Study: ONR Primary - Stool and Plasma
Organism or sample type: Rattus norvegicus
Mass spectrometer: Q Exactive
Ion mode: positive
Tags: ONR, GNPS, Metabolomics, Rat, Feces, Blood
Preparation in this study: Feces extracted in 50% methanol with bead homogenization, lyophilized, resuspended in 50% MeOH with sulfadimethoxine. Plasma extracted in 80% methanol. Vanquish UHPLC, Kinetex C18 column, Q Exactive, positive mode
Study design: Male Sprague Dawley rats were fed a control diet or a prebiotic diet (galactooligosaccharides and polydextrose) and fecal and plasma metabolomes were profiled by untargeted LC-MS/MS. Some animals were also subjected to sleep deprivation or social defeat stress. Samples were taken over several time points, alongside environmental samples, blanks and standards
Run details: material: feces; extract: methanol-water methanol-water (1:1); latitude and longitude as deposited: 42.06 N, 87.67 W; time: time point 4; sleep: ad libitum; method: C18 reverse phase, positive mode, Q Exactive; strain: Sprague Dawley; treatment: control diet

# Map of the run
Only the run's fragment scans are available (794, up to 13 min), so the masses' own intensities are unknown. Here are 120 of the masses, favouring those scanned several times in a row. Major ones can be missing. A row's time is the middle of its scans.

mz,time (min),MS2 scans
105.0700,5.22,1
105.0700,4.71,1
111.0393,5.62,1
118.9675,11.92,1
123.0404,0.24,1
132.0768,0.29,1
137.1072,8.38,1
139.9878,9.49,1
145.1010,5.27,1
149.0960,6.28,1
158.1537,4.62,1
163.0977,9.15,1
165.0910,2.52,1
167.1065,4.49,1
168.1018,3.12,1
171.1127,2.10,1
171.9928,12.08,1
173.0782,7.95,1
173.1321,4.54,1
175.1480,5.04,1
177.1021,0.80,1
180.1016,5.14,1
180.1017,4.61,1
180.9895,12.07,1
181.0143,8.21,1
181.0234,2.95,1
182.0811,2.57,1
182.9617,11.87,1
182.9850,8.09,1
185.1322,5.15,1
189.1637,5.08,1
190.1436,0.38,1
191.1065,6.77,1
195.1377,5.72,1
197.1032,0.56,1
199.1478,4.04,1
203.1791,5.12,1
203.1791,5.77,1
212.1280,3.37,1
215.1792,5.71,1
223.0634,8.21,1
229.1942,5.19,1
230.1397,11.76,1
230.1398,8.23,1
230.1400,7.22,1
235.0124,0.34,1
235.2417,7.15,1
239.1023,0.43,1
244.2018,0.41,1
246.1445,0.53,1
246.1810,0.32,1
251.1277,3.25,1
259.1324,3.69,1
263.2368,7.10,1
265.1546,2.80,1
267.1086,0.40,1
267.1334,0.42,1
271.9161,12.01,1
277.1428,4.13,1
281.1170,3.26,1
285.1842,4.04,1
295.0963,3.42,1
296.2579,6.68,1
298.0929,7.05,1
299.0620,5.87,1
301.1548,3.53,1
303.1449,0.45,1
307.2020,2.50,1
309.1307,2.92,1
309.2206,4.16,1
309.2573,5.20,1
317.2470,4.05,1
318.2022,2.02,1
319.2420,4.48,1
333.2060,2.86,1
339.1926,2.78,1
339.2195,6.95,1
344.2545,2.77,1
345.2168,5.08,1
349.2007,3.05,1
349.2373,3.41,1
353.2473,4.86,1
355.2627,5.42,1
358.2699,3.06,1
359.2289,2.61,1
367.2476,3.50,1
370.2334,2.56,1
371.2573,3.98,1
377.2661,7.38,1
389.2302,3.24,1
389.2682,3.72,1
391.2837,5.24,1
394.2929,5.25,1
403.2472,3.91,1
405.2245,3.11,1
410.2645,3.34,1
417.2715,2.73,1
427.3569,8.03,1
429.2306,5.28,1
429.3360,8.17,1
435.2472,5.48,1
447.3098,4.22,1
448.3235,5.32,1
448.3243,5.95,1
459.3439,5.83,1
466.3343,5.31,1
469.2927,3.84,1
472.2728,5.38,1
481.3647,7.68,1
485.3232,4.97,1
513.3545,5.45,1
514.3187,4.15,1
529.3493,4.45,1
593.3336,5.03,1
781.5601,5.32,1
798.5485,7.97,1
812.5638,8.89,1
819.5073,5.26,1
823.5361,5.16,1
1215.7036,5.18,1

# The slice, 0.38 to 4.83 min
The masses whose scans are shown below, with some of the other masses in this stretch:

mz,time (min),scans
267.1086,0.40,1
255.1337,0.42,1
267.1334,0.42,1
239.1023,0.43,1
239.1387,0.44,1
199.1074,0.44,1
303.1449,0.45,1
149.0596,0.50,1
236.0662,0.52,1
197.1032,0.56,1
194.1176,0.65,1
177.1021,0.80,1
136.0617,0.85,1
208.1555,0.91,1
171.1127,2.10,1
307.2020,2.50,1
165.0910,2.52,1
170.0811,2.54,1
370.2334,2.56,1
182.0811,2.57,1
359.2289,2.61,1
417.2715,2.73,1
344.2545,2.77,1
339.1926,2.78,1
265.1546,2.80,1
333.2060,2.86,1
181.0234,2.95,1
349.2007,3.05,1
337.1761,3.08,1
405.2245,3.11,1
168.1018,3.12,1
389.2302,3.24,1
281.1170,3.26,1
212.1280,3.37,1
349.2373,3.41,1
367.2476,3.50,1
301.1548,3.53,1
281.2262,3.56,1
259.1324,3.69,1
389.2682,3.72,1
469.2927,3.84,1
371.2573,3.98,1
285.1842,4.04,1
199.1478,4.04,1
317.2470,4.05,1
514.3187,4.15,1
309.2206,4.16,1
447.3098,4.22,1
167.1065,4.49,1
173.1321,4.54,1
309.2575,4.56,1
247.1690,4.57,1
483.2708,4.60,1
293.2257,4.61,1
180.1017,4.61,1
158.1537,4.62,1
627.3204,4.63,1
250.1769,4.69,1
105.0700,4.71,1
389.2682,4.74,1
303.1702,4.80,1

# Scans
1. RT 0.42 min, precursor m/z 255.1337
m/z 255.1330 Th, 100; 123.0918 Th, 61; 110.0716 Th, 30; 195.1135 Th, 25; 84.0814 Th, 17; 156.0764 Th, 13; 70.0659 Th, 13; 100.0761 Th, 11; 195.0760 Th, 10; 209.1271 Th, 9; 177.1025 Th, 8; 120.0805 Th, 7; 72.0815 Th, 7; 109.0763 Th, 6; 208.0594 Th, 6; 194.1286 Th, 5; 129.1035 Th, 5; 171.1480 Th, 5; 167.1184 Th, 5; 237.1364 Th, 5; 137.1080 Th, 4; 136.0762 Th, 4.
Composition C12H19N2O4+; not identified further.
Fragment ions: 70.0659 C4H8N+; 72.0815 C4H10N+; 84.0814 C5H10N+; 100.0761 C5H10NO+; 109.0763 C6H9N2+; 120.0805 C8H10N+; 123.0918 C7H11N2+; 136.0762 C8H10NO+; 137.1080 C8H13N2+; 167.1184 C9H15N2O+ (loss of C3H4O3); 177.1025 C10H13N2O+ (loss of C2H6O3); 195.0760 C9H11N2O3+ (loss of C3H8O); 195.1135 C10H15N2O2+ (loss of C2H4O2); 255.1330 C12H19N2O4+ precursor

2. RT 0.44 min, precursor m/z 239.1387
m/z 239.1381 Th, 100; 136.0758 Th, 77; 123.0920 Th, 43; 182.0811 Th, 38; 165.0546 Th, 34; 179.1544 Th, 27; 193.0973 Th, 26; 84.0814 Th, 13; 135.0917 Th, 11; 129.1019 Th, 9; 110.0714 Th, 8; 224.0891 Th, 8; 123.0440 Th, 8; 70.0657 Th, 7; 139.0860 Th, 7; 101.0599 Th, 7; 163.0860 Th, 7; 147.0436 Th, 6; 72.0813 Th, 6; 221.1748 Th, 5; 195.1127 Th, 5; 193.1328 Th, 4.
Composition C12H19N2O3+; not identified further.
Fragment ions: 70.0657 C4H8N+; 72.0813 C4H10N+; 84.0814 C5H10N+; 101.0599 C5H9O2+; 123.0440 C7H7O2+; 123.0920 C7H11N2+; 129.1019 C6H13N2O+; 135.0917 C8H11N2+; 136.0758 C8H10NO+; 139.0860 C7H11N2O+; 147.0436 C9H7O2+; 163.0860 C9H11N2O+ (loss of C3H8O2); 165.0546 C9H9O3+ (loss of C3H10N2); 182.0811 C9H12NO3+ (loss of C3H7N); 193.0973 C10H13N2O2+ (loss of C2H6O); 195.1127 C10H15N2O2+ (loss of C2H4O); 239.1381 C12H19N2O3+ precursor

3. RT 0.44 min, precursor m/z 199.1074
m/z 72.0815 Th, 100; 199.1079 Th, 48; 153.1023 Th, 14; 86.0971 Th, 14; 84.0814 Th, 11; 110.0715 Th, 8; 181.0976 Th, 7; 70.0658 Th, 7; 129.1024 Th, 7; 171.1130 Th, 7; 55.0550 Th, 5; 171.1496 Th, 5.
Composition C9H15N2O3+; not identified further.
Structure candidates, most likely first: 1-[(2S)-2-amino-3-methylbutanoyl]pyrrolidine-2,5-dione, CC(C)C(N)C(=O)N1C(=O)CCC1=O as [M+H]+ (10%); 2-[(2-acetamidoacetyl)amino]-3-methylbutanoic acid, CC(=O)NCC(=O)NC(C(=O)O)C(C)C as [M+H-H2O]+ (3%); CC(=O)C1NC(=O)C(C(C)C)NC1=O as [M+H]+ (in silico) (3%); none of these (84%)
Fragment ions: 55.0550 C4H7+; 70.0658 C4H8N+; 72.0815 C4H10N+; 84.0814 C5H10N+; 86.0971 C5H12N+; 129.1024 C6H13N2O+ (loss of C3H2O2); 153.1023 C8H13N2O+ (loss of CH2O2); 171.1130 C8H15N2O2+ (loss of CO); 181.0976 C9H13N2O2+ (loss of H2O); 199.1079 C9H15N2O3+ precursor

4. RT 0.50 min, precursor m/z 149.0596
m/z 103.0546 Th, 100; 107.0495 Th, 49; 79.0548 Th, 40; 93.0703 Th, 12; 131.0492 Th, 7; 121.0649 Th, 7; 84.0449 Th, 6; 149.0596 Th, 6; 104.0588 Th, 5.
C9H9O2+; most likely C9H8O2 as [M+H]+. No structure assigned.
Fragment ions: 79.0548 C6H7+ (loss of C3H2O2); 93.0703 C7H9+ (loss of C2O2); 103.0546 C8H7+ (loss of CH2O2); 107.0495 C7H7O+ (loss of C2H2O); 121.0649 C8H9O+ (loss of CO); 131.0492 C9H7O+ (loss of H2O); 149.0596 C9H9O2+ precursor

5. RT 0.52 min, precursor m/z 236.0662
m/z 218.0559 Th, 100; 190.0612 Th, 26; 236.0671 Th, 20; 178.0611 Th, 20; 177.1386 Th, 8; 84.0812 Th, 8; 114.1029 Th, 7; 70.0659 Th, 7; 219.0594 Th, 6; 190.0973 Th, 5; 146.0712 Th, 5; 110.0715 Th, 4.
C10H10N3O4+; most likely C10H9N3O4 as [M+H]+. No structure assigned.
Fragment ions: 146.0712 C8H8N3+ (loss of C2H2O4); 178.0611 C8H8N3O2+ (loss of C2H2O2); 190.0612 C9H8N3O2+ (loss of CH2O2); 218.0559 C10H8N3O3+ (loss of H2O); 236.0671 C10H10N3O4+ precursor

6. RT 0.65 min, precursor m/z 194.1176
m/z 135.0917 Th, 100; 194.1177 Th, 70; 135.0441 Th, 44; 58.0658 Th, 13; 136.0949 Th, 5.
Best ion formula, uncertain: C11H16NO2+.

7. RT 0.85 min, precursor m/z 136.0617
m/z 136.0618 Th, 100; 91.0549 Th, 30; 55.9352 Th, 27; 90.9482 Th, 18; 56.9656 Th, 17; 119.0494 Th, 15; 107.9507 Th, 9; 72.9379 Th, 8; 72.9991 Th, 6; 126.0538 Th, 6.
Likely inorganic or metal-containing ion.

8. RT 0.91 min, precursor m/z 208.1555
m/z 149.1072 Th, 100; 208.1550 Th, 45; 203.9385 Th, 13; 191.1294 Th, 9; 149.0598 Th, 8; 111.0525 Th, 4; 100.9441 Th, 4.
C10H18N5+; most likely C10H17N5 as [M+H]+. No structure assigned.
Structure candidates for C10H17N5 [M+H]+, most likely first: 2-[4-(pyridin-2-ylamino)butyl]guanidine, NC(N)=NCCCCNc1ccccn1 (16%); Cc1cc(N)nc(CCCN=C(N)N)c1 (in silico) (3%); none of these (81%)
Fragment ions: 149.1072 C9H13N2+ (loss of CH5N3); 191.1294 C10H15N4+ (loss of NH3); 208.1550 C10H18N5+ precursor

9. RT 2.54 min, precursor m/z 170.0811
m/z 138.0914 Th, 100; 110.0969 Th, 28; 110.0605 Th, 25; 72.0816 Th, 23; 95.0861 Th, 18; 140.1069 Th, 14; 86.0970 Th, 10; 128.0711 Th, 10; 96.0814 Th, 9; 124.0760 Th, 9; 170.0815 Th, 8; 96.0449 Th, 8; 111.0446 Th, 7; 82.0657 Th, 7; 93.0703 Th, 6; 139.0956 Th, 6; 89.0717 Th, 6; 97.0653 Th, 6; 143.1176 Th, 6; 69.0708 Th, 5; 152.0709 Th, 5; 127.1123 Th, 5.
Composition C8H12NO3+; not identified further.
Fragment ions: 69.0708 C5H9+; 72.0816 C4H10N+ (loss of C4H2O3); 82.0657 C5H8N+ (loss of C3H4O3); 86.0970 C5H12N+ (loss of C3O3); 93.0703 C7H9+ (loss of CH3NO3); 95.0861 C7H11+ (loss of CHNO3); 96.0449 C5H6NO+ (loss of C3H6O2); 96.0814 C6H10N+ (loss of C2H2O3); 97.0653 C6H9O+ (loss of C2H3NO2); 110.0605 C6H8NO+ (loss of C2H4O2); 111.0446 C6H7O2+ (loss of C2H5NO); 124.0760 C7H10NO+ (loss of CH2O2); 128.0711 C6H10NO2+ (loss of C2H2O); 152.0709 C8H10NO2+ (loss of H2O); 170.0815 C8H12NO3+ precursor

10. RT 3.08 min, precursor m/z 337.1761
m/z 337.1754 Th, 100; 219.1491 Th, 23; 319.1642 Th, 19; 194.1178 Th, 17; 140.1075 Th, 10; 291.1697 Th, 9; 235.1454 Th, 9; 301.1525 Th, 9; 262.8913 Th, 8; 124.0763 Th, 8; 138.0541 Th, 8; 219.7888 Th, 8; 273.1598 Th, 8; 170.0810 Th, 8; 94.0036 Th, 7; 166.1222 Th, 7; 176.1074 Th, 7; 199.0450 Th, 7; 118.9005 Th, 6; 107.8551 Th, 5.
Neutral losses: CH2O2 + H2O to 273.1598. Low-mass fragments fit 140.1075 C8H14NO+, 124.0763 C7H10NO+.

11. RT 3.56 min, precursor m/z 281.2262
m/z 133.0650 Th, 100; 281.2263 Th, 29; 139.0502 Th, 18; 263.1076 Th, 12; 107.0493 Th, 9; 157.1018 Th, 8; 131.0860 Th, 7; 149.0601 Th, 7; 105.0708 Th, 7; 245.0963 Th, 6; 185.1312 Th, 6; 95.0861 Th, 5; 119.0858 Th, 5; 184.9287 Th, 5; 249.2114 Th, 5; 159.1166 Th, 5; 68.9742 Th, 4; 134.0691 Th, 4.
Composition C21H29+; not identified further. This scan alone may not settle the call. Some main peaks are unassigned, so the spectrum may be mixed.

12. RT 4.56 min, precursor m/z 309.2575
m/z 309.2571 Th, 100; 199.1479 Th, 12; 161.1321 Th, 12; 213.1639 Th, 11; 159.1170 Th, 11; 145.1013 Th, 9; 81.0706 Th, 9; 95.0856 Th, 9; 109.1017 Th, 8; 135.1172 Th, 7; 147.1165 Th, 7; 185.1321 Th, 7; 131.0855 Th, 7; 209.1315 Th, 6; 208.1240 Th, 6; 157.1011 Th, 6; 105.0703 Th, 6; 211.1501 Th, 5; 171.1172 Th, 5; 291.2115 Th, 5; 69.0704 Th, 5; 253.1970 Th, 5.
Best ion formula, uncertain: C23H33+. The call may need more than this one scan.
Fragment ions: 69.0704 C5H9+; 81.0706 C6H9+; 95.0856 C7H11+; 105.0703 C8H9+; 109.1017 C8H13+; 131.0855 C10H11+; 135.1172 C10H15+; 145.1013 C11H13+; 147.1165 C11H15+; 157.1011 C12H13+; 159.1170 C12H15+; 161.1321 C12H17+; 171.1172 C13H15+; 185.1321 C14H17+; 199.1479 C15H19+; 213.1639 C16H21+ (loss of C7H12); 309.2571 C23H33+ precursor

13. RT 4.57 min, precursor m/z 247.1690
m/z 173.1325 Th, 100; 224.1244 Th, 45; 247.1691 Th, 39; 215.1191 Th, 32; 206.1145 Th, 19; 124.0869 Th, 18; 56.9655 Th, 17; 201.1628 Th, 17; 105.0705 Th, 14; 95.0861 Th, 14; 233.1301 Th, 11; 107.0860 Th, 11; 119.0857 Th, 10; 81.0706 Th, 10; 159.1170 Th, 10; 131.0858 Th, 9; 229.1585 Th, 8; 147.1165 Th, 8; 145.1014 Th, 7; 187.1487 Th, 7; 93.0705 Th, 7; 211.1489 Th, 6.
Composition C16H23O2+; not identified further.

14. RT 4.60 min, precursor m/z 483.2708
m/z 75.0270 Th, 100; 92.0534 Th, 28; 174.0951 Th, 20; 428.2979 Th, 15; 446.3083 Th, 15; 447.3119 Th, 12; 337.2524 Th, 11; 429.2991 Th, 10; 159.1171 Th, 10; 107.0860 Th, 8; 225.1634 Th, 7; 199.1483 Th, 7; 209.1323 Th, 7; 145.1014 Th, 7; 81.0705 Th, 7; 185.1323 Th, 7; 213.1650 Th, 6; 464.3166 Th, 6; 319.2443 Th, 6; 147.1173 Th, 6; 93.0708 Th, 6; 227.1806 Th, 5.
Low-mass fragments fit 159.1171 C12H15+, 147.1173 C11H15+, 145.1014 C11H13+, 107.0860 C8H11+, 81.0705 C6H9+.

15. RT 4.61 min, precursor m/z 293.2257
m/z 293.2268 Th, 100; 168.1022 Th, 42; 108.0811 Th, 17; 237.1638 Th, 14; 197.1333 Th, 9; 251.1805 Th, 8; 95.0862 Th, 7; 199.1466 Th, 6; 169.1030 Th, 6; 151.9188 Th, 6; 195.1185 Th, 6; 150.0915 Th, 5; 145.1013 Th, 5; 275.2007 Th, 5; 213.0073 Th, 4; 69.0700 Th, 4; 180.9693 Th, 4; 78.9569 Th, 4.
Best ion formula, uncertain: C22H29+. Another ion of the same compound would help confirm this.

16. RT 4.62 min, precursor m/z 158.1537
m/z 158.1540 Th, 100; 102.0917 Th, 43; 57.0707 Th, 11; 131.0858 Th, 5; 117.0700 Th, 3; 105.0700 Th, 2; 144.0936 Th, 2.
C9H20NO+; most likely C9H19NO as [M+H]+. No structure assigned. This scan alone may not settle the call.
Fragment ions: 57.0707 C4H9+; 102.0917 C5H12NO+ (loss of C4H8); 158.1540 C9H20NO+ precursor

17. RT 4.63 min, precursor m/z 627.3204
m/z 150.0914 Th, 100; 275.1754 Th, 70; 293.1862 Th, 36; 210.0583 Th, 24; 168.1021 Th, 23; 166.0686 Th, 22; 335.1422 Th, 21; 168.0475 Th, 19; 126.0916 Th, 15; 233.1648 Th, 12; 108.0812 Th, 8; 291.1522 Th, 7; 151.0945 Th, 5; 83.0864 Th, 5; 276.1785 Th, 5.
Best ion formula, uncertain: C33H47N4O6S+.
Fragment ions: 83.0864 C6H11+; 108.0812 C7H10N+; 126.0916 C7H12NO+; 150.0914 C9H12NO+; 166.0686 C9H12NS+; 168.0475 C8H10NOS+; 168.1021 C9H14NO2+; 210.0583 C10H12NO2S+; 233.1648 C14H21N2O+; 275.1754 C16H23N2O2+; 291.1522 C16H23N2OS+; 293.1862 C16H25N2O3+

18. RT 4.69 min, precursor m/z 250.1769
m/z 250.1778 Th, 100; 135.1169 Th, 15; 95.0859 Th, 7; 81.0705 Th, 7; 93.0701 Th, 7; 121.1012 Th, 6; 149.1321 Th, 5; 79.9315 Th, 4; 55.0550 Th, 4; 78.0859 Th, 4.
Best ion formula, uncertain: C13H25NNaO2+. Another ion of the same compound would help confirm this.
Fragment ions: 55.0550 C4H7+; 81.0705 C6H9+; 93.0701 C7H9+; 95.0859 C7H11+; 121.1012 C9H13+; 135.1169 C10H15+; 149.1321 C11H17+; 250.1778 C13H25NNaO2+ precursor

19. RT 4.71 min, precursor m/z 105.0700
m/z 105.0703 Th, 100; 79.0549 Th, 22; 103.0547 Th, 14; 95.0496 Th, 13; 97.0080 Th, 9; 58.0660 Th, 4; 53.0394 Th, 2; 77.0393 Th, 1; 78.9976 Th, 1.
Composition C8H9+; not identified further.

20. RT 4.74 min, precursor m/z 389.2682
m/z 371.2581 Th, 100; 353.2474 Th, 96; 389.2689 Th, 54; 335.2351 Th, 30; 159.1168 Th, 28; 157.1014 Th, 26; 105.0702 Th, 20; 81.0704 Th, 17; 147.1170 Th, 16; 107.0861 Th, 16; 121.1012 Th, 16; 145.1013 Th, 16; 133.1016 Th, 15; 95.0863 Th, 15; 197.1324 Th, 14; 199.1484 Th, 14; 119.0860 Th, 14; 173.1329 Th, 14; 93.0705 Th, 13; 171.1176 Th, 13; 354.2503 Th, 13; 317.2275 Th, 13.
C24H37O4+; most likely C24H40O6 as [M+H-2H2O]+. No structure assigned. Class: Steroids and steroid derivatives.
Structure candidates, most likely first: 3beta,7alpha,12alpha-Trihydroxychol-5-en-24-oic Acid, CC(CCC(=O)O)C1CCC2C3C(O)C=C4CC(O)CCC4(C)C3CC(O)C12C as [M+H-H2O]+ (11%); CC(CCC(=O)O)C1CCC2C3C(O)C(O)C4CC(O)CCC4(C)C3CC(O)C12C as [M+H-2H2O]+ (5%); CC(CCC(=O)O)C1CCC2C3C(=O)C(O)C4CC(O)CCC4(C)C3CCC12C as [M+H-H2O]+ (4%); none of these (80%)
Fragment ions: 81.0704 C6H9+; 93.0705 C7H9+; 95.0863 C7H11+; 105.0702 C8H9+; 107.0861 C8H11+; 119.0860 C9H11+; 121.1012 C9H13+; 133.1016 C10H13+; 145.1013 C11H13+; 147.1170 C11H15+; 157.1014 C12H13+; 159.1168 C12H15+; 171.1176 C13H15+; 173.1329 C13H17+; 197.1324 C15H17+; 199.1484 C15H19+; 317.2275 C24H29+; 353.2474 C24H33O2+ (loss of 2 H2O); 371.2581 C24H35O3+ (loss of H2O); 389.2689 C24H37O4+ precursor

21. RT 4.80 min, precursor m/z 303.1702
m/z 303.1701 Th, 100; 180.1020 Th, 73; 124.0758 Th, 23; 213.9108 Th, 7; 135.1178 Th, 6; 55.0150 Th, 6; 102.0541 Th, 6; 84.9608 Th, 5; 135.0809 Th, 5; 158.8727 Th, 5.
C17H23N2O3+; most likely C17H22N2O3 as [M+H]+. No structure assigned.
Structure candidates for C17H22N2O3 [M+H]+, most likely first: CCCn1c(C)cc(=O)c(O)c1CNc1ccc(OC)cc1 (17%); CCOc1ccc(CC(=O)NC2CC(=O)N(C3CC3)C2)cc1 (5%); C=CCN(CC=C)C(=O)N(C)CC1COc2ccccc2O1 (4%); none of these (74%)
Fragment ions: 124.0758 C7H10NO+; 135.0809 C9H11O+; 135.1178 C10H15+; 180.1020 C10H14NO2+; 303.1701 C17H23N2O3+ precursor

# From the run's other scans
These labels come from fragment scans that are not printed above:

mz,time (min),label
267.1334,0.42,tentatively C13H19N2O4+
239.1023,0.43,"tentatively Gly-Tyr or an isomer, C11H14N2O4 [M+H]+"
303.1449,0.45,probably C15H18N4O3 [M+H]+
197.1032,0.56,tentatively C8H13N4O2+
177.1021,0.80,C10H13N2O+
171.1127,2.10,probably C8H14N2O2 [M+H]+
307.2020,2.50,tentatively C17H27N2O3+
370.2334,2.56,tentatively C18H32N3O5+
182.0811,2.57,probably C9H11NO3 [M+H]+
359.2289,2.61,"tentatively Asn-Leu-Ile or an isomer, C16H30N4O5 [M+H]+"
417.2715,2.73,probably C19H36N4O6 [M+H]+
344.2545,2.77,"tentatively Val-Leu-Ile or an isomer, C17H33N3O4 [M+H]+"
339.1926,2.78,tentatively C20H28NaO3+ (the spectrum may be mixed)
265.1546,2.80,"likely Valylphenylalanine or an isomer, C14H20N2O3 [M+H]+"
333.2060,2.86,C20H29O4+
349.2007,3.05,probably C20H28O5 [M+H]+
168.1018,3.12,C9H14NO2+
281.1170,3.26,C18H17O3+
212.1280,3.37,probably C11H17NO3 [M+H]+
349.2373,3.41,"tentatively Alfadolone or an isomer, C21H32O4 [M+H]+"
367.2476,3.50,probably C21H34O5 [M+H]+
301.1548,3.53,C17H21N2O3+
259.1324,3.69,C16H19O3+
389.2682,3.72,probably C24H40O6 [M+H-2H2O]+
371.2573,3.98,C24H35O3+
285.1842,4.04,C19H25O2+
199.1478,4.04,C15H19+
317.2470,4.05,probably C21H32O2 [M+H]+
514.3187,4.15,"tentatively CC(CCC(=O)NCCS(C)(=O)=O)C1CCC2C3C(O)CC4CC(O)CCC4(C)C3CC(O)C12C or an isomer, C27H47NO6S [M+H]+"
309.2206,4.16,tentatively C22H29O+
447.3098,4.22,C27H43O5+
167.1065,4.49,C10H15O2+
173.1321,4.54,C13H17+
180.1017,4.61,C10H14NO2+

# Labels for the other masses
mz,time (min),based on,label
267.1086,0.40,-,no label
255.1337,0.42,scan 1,C12H19N2O4+
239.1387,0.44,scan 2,C12H19N2O3+
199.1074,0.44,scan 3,C9H15N2O3+
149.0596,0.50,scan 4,probably C9H8O2 [M+H]+
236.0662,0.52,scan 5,probably C10H9N3O4 [M+H]+
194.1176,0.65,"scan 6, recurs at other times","tentatively C11H16NO2+ (perhaps background, or a peak's tail)"
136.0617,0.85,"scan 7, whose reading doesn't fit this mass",no label
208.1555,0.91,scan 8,probably C10H17N5 [M+H]+
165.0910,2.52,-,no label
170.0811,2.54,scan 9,C8H12NO3+
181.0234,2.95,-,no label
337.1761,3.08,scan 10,no label
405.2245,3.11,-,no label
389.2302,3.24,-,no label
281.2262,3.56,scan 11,probably C21H29+ (the spectrum may be mixed)
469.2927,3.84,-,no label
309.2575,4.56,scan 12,tentatively C23H33+
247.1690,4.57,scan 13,probably C16H23O2+
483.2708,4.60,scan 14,no label
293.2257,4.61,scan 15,tentatively C22H29+
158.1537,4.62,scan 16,probably C9H19NO [M+H]+
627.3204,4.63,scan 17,tentatively C33H47N4O6S+
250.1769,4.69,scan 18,tentatively C13H25NNaO2+
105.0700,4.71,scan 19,probably C8H9+
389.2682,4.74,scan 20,probably C24H40O6 [M+H-2H2O]+
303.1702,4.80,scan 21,probably C17H22N2O3 [M+H]+